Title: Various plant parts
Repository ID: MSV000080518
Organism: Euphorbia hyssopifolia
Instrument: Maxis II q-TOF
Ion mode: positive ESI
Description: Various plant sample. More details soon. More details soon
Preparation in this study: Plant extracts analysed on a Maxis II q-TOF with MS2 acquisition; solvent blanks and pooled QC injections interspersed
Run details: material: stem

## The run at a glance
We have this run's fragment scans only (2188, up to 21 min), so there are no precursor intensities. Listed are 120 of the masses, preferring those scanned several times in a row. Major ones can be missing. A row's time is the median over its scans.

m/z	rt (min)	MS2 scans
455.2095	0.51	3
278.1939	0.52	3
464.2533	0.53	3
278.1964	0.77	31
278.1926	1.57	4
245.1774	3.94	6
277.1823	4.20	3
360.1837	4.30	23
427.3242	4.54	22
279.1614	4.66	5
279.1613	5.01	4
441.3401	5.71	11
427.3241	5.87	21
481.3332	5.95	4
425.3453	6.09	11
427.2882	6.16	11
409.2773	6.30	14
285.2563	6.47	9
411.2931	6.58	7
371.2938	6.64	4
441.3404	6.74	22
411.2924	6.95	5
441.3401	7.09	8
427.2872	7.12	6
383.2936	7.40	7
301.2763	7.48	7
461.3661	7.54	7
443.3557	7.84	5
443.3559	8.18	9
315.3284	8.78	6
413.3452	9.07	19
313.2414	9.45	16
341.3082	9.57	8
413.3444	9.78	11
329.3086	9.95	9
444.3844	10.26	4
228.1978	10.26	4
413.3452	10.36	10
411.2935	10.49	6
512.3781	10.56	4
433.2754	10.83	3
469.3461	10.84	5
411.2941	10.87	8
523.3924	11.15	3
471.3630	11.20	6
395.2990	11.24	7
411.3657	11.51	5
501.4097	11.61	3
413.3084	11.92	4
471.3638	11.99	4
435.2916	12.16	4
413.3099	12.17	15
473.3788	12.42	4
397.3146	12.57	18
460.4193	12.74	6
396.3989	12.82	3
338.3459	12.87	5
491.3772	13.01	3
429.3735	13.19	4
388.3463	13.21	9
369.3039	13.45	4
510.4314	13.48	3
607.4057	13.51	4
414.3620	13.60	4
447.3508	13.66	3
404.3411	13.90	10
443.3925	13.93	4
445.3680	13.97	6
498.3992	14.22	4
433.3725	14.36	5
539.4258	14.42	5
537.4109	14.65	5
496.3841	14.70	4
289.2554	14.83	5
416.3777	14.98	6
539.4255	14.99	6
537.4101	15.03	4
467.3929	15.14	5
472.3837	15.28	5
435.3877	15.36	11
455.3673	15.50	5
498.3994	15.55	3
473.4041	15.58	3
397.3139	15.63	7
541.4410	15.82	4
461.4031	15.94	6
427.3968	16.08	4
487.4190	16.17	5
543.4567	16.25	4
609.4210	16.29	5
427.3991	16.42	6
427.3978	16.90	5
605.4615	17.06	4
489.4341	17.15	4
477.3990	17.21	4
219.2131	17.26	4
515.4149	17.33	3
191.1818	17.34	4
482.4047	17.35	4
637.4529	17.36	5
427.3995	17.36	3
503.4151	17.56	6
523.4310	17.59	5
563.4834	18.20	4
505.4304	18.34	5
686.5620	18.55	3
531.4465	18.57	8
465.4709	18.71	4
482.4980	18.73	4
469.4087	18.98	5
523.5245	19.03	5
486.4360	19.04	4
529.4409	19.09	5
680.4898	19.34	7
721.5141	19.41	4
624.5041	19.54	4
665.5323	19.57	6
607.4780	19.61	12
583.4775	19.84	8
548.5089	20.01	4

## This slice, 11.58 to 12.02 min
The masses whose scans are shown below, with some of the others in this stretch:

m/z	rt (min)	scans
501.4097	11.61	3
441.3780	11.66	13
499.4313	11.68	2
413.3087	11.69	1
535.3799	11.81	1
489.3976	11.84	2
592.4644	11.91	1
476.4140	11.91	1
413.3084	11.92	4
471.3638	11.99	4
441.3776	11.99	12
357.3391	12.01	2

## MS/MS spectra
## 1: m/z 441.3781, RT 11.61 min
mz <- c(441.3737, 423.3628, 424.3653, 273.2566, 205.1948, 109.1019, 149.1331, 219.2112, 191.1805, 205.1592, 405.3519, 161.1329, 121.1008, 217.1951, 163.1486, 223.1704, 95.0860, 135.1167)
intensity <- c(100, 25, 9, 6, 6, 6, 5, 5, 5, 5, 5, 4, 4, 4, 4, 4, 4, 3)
Ion formula C30H49O2+; adduct and structure open. This scan alone may not settle the call. (p = 0.98).
Assigned peaks:
- m/z 95.0860 C7H11+
- m/z 109.1019 C8H13+
- m/z 135.1167 C10H15+
- m/z 161.1329 C12H17+
- m/z 163.1486 C12H19+
- m/z 191.1805 C14H23+
- m/z 205.1592 C14H21O+
- m/z 205.1948 C15H25+
- m/z 217.1951 C16H25+
- m/z 219.2112 C16H27+
- m/z 223.1704 C14H23O2+
- m/z 273.2566 C20H33+ (C10H16O2 lost)
- m/z 405.3519 C30H45+ (2 H2O lost)
- m/z 423.3628 C30H47O+ (H2O lost)
- m/z 441.3737 C30H49O2+ (precursor)

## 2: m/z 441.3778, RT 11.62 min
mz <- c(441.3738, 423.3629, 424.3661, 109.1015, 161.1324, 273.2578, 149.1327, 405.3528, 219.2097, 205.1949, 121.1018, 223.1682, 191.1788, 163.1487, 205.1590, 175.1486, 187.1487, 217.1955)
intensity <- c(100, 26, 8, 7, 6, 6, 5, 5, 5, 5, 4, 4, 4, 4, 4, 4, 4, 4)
Ion formula C30H49O2+; adduct and structure open. This scan alone may not settle the call. (p = 0.98).
Assigned peaks:
- m/z 109.1015 C8H13+
- m/z 161.1324 C12H17+
- m/z 163.1487 C12H19+
- m/z 175.1486 C13H19+
- m/z 187.1487 C14H19+
- m/z 191.1788 C14H23+
- m/z 205.1590 C14H21O+
- m/z 205.1949 C15H25+
- m/z 217.1955 C16H25+
- m/z 219.2097 C16H27+
- m/z 223.1682 C14H23O2+
- m/z 273.2578 C20H33+ (C10H16O2 lost)
- m/z 405.3528 C30H45+ (2 H2O lost)
- m/z 423.3629 C30H47O+ (H2O lost)
- m/z 441.3738 C30H49O2+ (precursor)

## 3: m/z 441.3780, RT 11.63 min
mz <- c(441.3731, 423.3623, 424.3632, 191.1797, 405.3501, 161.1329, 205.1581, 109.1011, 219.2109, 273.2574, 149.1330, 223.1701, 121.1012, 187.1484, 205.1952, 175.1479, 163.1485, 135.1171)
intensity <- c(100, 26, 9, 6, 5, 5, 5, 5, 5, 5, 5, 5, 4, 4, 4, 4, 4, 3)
Ion formula C30H49O2+; adduct and structure open. This scan alone may not settle the call. (p = 0.98).
Assigned peaks:
- m/z 109.1011 C8H13+
- m/z 135.1171 C10H15+
- m/z 161.1329 C12H17+
- m/z 163.1485 C12H19+
- m/z 175.1479 C13H19+
- m/z 187.1484 C14H19+
- m/z 191.1797 C14H23+
- m/z 205.1581 C14H21O+
- m/z 205.1952 C15H25+
- m/z 219.2109 C16H27+
- m/z 223.1701 C14H23O2+
- m/z 273.2574 C20H33+ (C10H16O2 lost)
- m/z 405.3501 C30H45+ (2 H2O lost)
- m/z 423.3623 C30H47O+ (H2O lost)
- m/z 441.3731 C30H49O2+ (precursor)

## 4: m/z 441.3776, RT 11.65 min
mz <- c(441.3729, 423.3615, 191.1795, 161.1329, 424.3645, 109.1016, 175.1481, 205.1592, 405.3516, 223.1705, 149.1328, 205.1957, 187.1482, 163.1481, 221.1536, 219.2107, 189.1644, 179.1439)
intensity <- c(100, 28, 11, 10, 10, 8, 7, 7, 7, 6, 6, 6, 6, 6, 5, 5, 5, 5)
Tentative composition C30H49O2+. This scan alone may not settle the call. (p = 0.80).
Assigned peaks:
- m/z 109.1016 C8H13+
- m/z 161.1329 C12H17+
- m/z 163.1481 C12H19+
- m/z 175.1481 C13H19+
- m/z 179.1439 C12H19O+
- m/z 187.1482 C14H19+
- m/z 189.1644 C14H21+
- m/z 191.1795 C14H23+
- m/z 205.1592 C14H21O+
- m/z 205.1957 C15H25+
- m/z 219.2107 C16H27+
- m/z 221.1536 C14H21O2+
- m/z 223.1705 C14H23O2+
- m/z 405.3516 C30H45+ (2 H2O lost)
- m/z 423.3615 C30H47O+ (H2O lost)
- m/z 441.3729 C30H49O2+ (precursor)

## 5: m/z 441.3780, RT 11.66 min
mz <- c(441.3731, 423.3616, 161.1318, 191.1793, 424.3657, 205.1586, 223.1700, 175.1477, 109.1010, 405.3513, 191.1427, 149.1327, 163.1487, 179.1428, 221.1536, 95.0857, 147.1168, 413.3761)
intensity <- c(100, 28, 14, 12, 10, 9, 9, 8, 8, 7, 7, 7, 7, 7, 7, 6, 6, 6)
Ion C30H49O2+, likely [M+H]+ of C30H48O2; structure open. This scan alone may not settle the call. (p = 0.74).
Assigned peaks:
- m/z 95.0857 C7H11+
- m/z 109.1010 C8H13+
- m/z 161.1318 C12H17+
- m/z 163.1487 C12H19+
- m/z 175.1477 C13H19+
- m/z 179.1428 C12H19O+
- m/z 191.1427 C13H19O+
- m/z 191.1793 C14H23+
- m/z 205.1586 C14H21O+
- m/z 221.1536 C14H21O2+
- m/z 223.1700 C14H23O2+
- m/z 405.3513 C30H45+ (2 H2O lost)
- m/z 413.3761 C29H49O+ (CO lost)
- m/z 423.3616 C30H47O+ (H2O lost)
- m/z 441.3731 C30H49O2+ (precursor)

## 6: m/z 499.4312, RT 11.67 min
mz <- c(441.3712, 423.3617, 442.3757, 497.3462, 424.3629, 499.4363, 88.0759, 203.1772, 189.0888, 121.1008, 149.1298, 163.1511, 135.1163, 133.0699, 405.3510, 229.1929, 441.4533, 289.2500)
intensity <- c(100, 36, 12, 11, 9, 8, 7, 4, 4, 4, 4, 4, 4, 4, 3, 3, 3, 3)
Tentative composition C32H55N2O2+. Another ion of the same compound would help confirm this. (p = 0.79).
Assigned peaks:
- m/z 88.0759 C4H10NO+
- m/z 423.3617 C30H47O+ (C2H8N2O lost)
- m/z 441.3712 C30H49O2+ (C2H6N2 lost)

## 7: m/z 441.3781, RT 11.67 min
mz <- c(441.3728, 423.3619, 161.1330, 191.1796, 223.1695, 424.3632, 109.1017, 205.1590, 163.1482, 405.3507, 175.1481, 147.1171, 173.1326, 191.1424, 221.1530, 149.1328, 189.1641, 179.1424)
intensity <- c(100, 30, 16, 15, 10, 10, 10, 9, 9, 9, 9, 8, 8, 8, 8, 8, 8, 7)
Ion C30H49O2+, likely [M+H]+ of C30H48O2; structure open. This scan alone may not settle the call. (p = 0.74).
Assigned peaks:
- m/z 109.1017 C8H13+
- m/z 161.1330 C12H17+
- m/z 163.1482 C12H19+
- m/z 173.1326 C13H17+
- m/z 175.1481 C13H19+
- m/z 179.1424 C12H19O+
- m/z 189.1641 C14H21+
- m/z 191.1424 C13H19O+
- m/z 191.1796 C14H23+
- m/z 205.1590 C14H21O+
- m/z 221.1530 C14H21O2+
- m/z 223.1695 C14H23O2+
- m/z 405.3507 C30H45+ (2 H2O lost)
- m/z 423.3619 C30H47O+ (H2O lost)
- m/z 441.3728 C30H49O2+ (precursor)

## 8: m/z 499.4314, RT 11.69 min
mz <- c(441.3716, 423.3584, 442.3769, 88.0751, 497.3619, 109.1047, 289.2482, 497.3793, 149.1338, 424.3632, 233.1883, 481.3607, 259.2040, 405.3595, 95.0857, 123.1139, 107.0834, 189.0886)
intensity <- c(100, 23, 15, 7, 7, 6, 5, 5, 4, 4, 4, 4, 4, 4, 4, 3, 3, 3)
Tentative composition C32H55N2O2+. Another ion of the same compound would help confirm this. (p = 0.72).
Assigned peaks:
- m/z 88.0751 C4H10NO+
- m/z 233.1883 C16H25O+
- m/z 423.3584 C30H47O+ (C2H8N2O lost)
- m/z 441.3716 C30H49O2+ (C2H6N2 lost)

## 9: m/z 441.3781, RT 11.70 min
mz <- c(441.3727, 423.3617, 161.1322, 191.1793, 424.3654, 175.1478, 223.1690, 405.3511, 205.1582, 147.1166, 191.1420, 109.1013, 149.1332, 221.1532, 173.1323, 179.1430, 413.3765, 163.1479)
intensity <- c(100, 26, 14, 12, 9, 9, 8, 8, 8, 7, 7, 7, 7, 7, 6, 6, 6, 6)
Ion C30H49O2+, likely [M+H]+ of C30H48O2; structure open. This scan alone may not settle the call. (p = 0.77).
Assigned peaks:
- m/z 109.1013 C8H13+
- m/z 161.1322 C12H17+
- m/z 163.1479 C12H19+
- m/z 173.1323 C13H17+
- m/z 175.1478 C13H19+
- m/z 179.1430 C12H19O+
- m/z 191.1420 C13H19O+
- m/z 191.1793 C14H23+
- m/z 205.1582 C14H21O+
- m/z 221.1532 C14H21O2+
- m/z 223.1690 C14H23O2+
- m/z 405.3511 C30H45+ (2 H2O lost)
- m/z 413.3765 C29H49O+ (CO lost)
- m/z 423.3617 C30H47O+ (H2O lost)
- m/z 441.3727 C30H49O2+ (precursor)

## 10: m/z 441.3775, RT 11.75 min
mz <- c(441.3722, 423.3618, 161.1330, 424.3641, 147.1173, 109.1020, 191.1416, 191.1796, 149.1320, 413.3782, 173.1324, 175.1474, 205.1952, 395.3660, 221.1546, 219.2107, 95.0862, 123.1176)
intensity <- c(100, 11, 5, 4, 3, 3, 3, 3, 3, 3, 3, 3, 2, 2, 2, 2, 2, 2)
Ion formula C30H49O2+; adduct and structure open. (p = 1.00). Class: Prenol lipids.
Assigned peaks:
- m/z 95.0862 C7H11+
- m/z 109.1020 C8H13+
- m/z 161.1330 C12H17+
- m/z 173.1324 C13H17+
- m/z 175.1474 C13H19+
- m/z 191.1416 C13H19O+
- m/z 191.1796 C14H23+
- m/z 205.1952 C15H25+
- m/z 219.2107 C16H27+
- m/z 221.1546 C14H21O2+
- m/z 395.3660 C29H47+ (CH2O2 lost)
- m/z 413.3782 C29H49O+ (CO lost)
- m/z 423.3618 C30H47O+ (H2O lost)
- m/z 441.3722 C30H49O2+ (precursor)

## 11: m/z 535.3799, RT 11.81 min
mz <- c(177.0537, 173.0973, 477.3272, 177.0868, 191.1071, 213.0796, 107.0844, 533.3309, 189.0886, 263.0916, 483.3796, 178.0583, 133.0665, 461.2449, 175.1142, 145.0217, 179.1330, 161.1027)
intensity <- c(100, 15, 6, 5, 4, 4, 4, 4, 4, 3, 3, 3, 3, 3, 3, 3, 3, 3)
Tentative composition C30H51N2O6+. This scan alone may not settle the call. (p = 0.74).
Assigned peaks:
- m/z 173.0973 C12H13O+
- m/z 177.0537 C10H9O3+
- m/z 177.0868 C6H13N2O4+
- m/z 191.1071 C12H15O2+
- m/z 477.3272 C27H45N2O5+ (C3H6O lost)

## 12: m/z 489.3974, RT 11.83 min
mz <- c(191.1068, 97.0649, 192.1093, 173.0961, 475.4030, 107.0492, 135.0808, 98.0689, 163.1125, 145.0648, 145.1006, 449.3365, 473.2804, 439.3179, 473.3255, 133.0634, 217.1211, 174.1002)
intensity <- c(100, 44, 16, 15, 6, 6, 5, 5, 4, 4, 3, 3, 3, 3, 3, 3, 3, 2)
Tentative composition C31H53O4+. (p = 0.64).
Assigned peaks:
- m/z 97.0649 C6H9O+
- m/z 107.0492 C7H7O+
- m/z 135.0808 C9H11O+
- m/z 163.1125 C11H15O+
- m/z 173.0961 C12H13O+
- m/z 191.1068 C12H15O2+

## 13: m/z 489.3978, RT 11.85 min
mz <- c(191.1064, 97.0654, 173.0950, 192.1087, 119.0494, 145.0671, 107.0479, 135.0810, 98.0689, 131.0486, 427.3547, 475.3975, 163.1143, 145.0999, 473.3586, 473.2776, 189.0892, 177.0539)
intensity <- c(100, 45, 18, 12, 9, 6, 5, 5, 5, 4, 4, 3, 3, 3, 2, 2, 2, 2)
Tentative composition C31H53O4+. (p = 0.64).
Assigned peaks:
- m/z 97.0654 C6H9O+
- m/z 107.0479 C7H7O+
- m/z 119.0494 C8H7O+
- m/z 131.0486 C9H7O+
- m/z 135.0810 C9H11O+
- m/z 173.0950 C12H13O+
- m/z 191.1064 C12H15O2+

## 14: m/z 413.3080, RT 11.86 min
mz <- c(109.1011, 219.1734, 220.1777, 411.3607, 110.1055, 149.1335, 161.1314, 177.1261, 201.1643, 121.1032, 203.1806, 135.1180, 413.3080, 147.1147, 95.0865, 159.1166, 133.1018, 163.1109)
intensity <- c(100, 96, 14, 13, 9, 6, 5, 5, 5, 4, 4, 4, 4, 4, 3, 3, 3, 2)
Tentative composition C27H41O3+. (p = 0.85).
Ranked candidates for C27H40O3 [M+H]+:
- CCCCC=CC(C)=CC=CC(=O)OC1CCC2CC(=O)C(=C(C)C)CC2(C)C1C (in silico), p=8%
- CC=CCCC=CCCC=CC(=O)OC(=O)C=C(C)CCC=C(C)CCC=C(C)C, p=6%
- other, p=86%
Assigned peaks:
- m/z 109.1011 C8H13+
- m/z 161.1314 C12H17+
- m/z 177.1261 C12H17O+
- m/z 201.1643 C15H21+
- m/z 203.1806 C15H23+
- m/z 219.1734 C15H23O+ (C12H18O2 lost)
- m/z 413.3080 C27H41O3+ (precursor)

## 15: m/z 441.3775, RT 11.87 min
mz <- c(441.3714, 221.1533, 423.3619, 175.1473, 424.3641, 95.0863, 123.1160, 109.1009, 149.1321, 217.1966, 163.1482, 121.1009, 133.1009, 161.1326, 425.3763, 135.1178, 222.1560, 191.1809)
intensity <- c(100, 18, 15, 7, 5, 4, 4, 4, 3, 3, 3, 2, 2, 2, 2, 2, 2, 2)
Ion C30H49O2+, likely [M+H]+ of C30H48O2; structure open. (p = 0.87).
Assigned peaks:
- m/z 95.0863 C7H11+
- m/z 109.1009 C8H13+
- m/z 133.1009 C10H13+
- m/z 135.1178 C10H15+
- m/z 161.1326 C12H17+
- m/z 163.1482 C12H19+
- m/z 175.1473 C13H19+
- m/z 191.1809 C14H23+
- m/z 217.1966 C16H25+
- m/z 221.1533 C14H21O2+
- m/z 423.3619 C30H47O+ (H2O lost)
- m/z 441.3714 C30H49O2+ (precursor)

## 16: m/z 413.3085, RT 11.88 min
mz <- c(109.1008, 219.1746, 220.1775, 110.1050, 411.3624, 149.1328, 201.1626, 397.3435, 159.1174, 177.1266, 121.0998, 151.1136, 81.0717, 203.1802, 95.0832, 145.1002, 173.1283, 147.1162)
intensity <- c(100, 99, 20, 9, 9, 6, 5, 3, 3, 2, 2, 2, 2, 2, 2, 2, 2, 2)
Tentative composition C27H41O3+. (p = 0.85).
Ranked candidates for C27H40O3 [M+H]+:
- CCCCC=CC(C)=CC=CC(=O)OC1CCC2CC(=O)C(=C(C)C)CC2(C)C1C (in silico), p=8%
- CC=CCCC=CCCC=CC(=O)OC(=O)C=C(C)CCC=C(C)CCC=C(C)C, p=6%
- other, p=86%
Assigned peaks:
- m/z 109.1008 C8H13+
- m/z 201.1626 C15H21+
- m/z 219.1746 C15H23O+ (C12H18O2 lost)

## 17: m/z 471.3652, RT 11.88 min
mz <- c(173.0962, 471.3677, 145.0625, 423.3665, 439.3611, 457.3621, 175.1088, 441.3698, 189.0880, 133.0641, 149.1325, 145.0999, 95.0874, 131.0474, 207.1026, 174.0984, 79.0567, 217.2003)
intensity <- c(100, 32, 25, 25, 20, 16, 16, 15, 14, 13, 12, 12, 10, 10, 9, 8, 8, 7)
Ion formula C25H52NaO6+; adduct and structure open. Another ion of the same compound would help confirm this.

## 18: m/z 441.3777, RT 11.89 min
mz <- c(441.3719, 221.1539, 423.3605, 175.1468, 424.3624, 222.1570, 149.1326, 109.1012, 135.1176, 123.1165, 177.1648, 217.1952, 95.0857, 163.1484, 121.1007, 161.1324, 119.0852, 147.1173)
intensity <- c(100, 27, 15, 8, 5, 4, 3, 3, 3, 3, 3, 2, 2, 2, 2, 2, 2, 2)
Ion C30H49O2+, likely [M+H]+ of C30H48O2; structure open. (p = 0.87).
Assigned peaks:
- m/z 95.0857 C7H11+
- m/z 109.1012 C8H13+
- m/z 119.0852 C9H11+
- m/z 135.1176 C10H15+
- m/z 161.1324 C12H17+
- m/z 163.1484 C12H19+
- m/z 175.1468 C13H19+
- m/z 177.1648 C13H21+
- m/z 217.1952 C16H25+
- m/z 221.1539 C14H21O2+
- m/z 423.3605 C30H47O+ (H2O lost)
- m/z 441.3719 C30H49O2+ (precursor)

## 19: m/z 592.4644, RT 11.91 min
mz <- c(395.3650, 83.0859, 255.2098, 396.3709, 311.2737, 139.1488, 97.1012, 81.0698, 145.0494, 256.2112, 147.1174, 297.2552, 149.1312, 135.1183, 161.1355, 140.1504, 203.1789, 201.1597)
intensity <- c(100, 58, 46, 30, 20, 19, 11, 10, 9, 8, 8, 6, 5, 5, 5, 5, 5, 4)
Tentative composition C35H62NO6+. This scan alone may not settle the call. (p = 0.51).
Assigned peaks:
- m/z 81.0698 C6H9+
- m/z 83.0859 C6H11+
- m/z 97.1012 C7H13+
- m/z 135.1183 C10H15+
- m/z 139.1488 C10H19+
- m/z 145.0494 C6H9O4+
- m/z 203.1789 C15H23+
- m/z 255.2098 C19H27+
- m/z 297.2552 C22H33+
- m/z 311.2737 C23H35+
- m/z 395.3650 C29H47+ (C6H15NO6 lost)

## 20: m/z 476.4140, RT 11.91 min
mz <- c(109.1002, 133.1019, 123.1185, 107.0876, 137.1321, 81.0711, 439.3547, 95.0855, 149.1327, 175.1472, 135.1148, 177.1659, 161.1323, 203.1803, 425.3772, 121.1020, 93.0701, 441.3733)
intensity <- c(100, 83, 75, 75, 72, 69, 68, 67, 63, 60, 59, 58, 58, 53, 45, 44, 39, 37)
Tentative composition C30H54NO3+. (p = 0.57).
Assigned peaks:
- m/z 81.0711 C6H9+
- m/z 93.0701 C7H9+
- m/z 95.0855 C7H11+
- m/z 109.1002 C8H13+
- m/z 133.1019 C10H13+
- m/z 137.1321 C10H17+
- m/z 161.1323 C12H17+
- m/z 175.1472 C13H19+
- m/z 177.1659 C13H21+
- m/z 203.1803 C15H23+
- m/z 441.3733 C30H49O2+ (H2O + NH3 lost)

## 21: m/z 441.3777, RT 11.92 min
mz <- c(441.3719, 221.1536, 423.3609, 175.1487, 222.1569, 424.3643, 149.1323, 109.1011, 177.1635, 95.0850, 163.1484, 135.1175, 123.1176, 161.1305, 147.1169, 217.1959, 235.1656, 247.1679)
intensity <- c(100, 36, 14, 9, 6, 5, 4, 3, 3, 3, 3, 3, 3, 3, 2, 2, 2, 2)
Ion C30H49O2+, likely [M+H]+ of C30H48O2; structure open. (p = 0.87).
Assigned peaks:
- m/z 95.0850 C7H11+
- m/z 109.1011 C8H13+
- m/z 135.1175 C10H15+
- m/z 163.1484 C12H19+
- m/z 175.1487 C13H19+
- m/z 177.1635 C13H21+
- m/z 217.1959 C16H25+
- m/z 221.1536 C14H21O2+
- m/z 247.1679 C16H23O2+ (C14H26 lost)
- m/z 423.3609 C30H47O+ (H2O lost)
- m/z 441.3719 C30H49O2+ (precursor)

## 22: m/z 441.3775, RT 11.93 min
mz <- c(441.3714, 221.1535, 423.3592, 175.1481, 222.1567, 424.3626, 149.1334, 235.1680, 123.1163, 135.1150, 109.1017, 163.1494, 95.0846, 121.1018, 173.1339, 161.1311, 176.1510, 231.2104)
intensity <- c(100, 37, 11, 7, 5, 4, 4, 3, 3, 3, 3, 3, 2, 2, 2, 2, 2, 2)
Ion C30H49O2+, likely [M+H]+ of C30H48O2; structure open. (p = 0.87).
Assigned peaks:
- m/z 95.0846 C7H11+
- m/z 109.1017 C8H13+
- m/z 135.1150 C10H15+
- m/z 161.1311 C12H17+
- m/z 163.1494 C12H19+
- m/z 173.1339 C13H17+
- m/z 175.1481 C13H19+
- m/z 221.1535 C14H21O2+
- m/z 231.2104 C17H27+
- m/z 235.1680 C15H23O2+
- m/z 423.3592 C30H47O+ (H2O lost)
- m/z 441.3714 C30H49O2+ (precursor)

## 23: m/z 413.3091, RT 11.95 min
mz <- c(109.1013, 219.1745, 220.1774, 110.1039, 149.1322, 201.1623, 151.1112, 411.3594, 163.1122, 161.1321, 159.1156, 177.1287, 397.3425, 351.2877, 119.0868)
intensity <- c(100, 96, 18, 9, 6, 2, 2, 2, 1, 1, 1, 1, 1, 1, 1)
Tentative composition C27H41O3+. (p = 0.85).
Ranked candidates for C27H40O3 [M+H]+:
- CCCCC=CC(C)=CC=CC(=O)OC1CCC2CC(=O)C(=C(C)C)CC2(C)C1C (in silico), p=8%
- CC=CCCC=CCCC=CC(=O)OC(=O)C=C(C)CCC=C(C)CCC=C(C)C, p=6%
- other, p=86%
Assigned peaks:
- m/z 109.1013 C8H13+
- m/z 219.1745 C15H23O+ (C12H18O2 lost)

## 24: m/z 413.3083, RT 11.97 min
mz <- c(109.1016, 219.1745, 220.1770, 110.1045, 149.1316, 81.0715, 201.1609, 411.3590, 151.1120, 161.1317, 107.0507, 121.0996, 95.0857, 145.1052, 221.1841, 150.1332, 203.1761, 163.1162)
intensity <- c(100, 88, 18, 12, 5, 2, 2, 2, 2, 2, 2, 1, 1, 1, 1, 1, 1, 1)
Tentative composition C27H41O3+. (p = 0.85).
Ranked candidates for C27H40O3 [M+H]+:
- CCCCC=CC(C)=CC=CC(=O)OC1CCC2CC(=O)C(=C(C)C)CC2(C)C1C (in silico), p=8%
- CC=CCCC=CCCC=CC(=O)OC(=O)C=C(C)CCC=C(C)CCC=C(C)C, p=6%
- other, p=86%
Assigned peaks:
- m/z 109.1016 C8H13+
- m/z 219.1745 C15H23O+ (C12H18O2 lost)

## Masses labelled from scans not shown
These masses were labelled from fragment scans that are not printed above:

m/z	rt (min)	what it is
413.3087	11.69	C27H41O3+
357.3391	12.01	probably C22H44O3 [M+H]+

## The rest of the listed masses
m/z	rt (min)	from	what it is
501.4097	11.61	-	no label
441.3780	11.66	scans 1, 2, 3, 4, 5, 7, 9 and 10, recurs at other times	probably C30H48O2 [M+H]+ (perhaps background, or a peak's tail)
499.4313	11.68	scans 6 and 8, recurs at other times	tentatively C32H55N2O2+ (perhaps background, or a peak's tail)
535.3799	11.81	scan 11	tentatively C30H51N2O6+
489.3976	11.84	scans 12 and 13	tentatively C31H53O4+
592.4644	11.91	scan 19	tentatively C35H62NO6+
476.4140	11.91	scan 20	tentatively C30H54NO3+
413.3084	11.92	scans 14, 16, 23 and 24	tentatively C27H41O3+
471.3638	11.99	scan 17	probably C25H52NaO6+
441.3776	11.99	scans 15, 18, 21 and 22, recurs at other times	probably C30H48O2 [M+H]+ (perhaps background, or a peak's tail)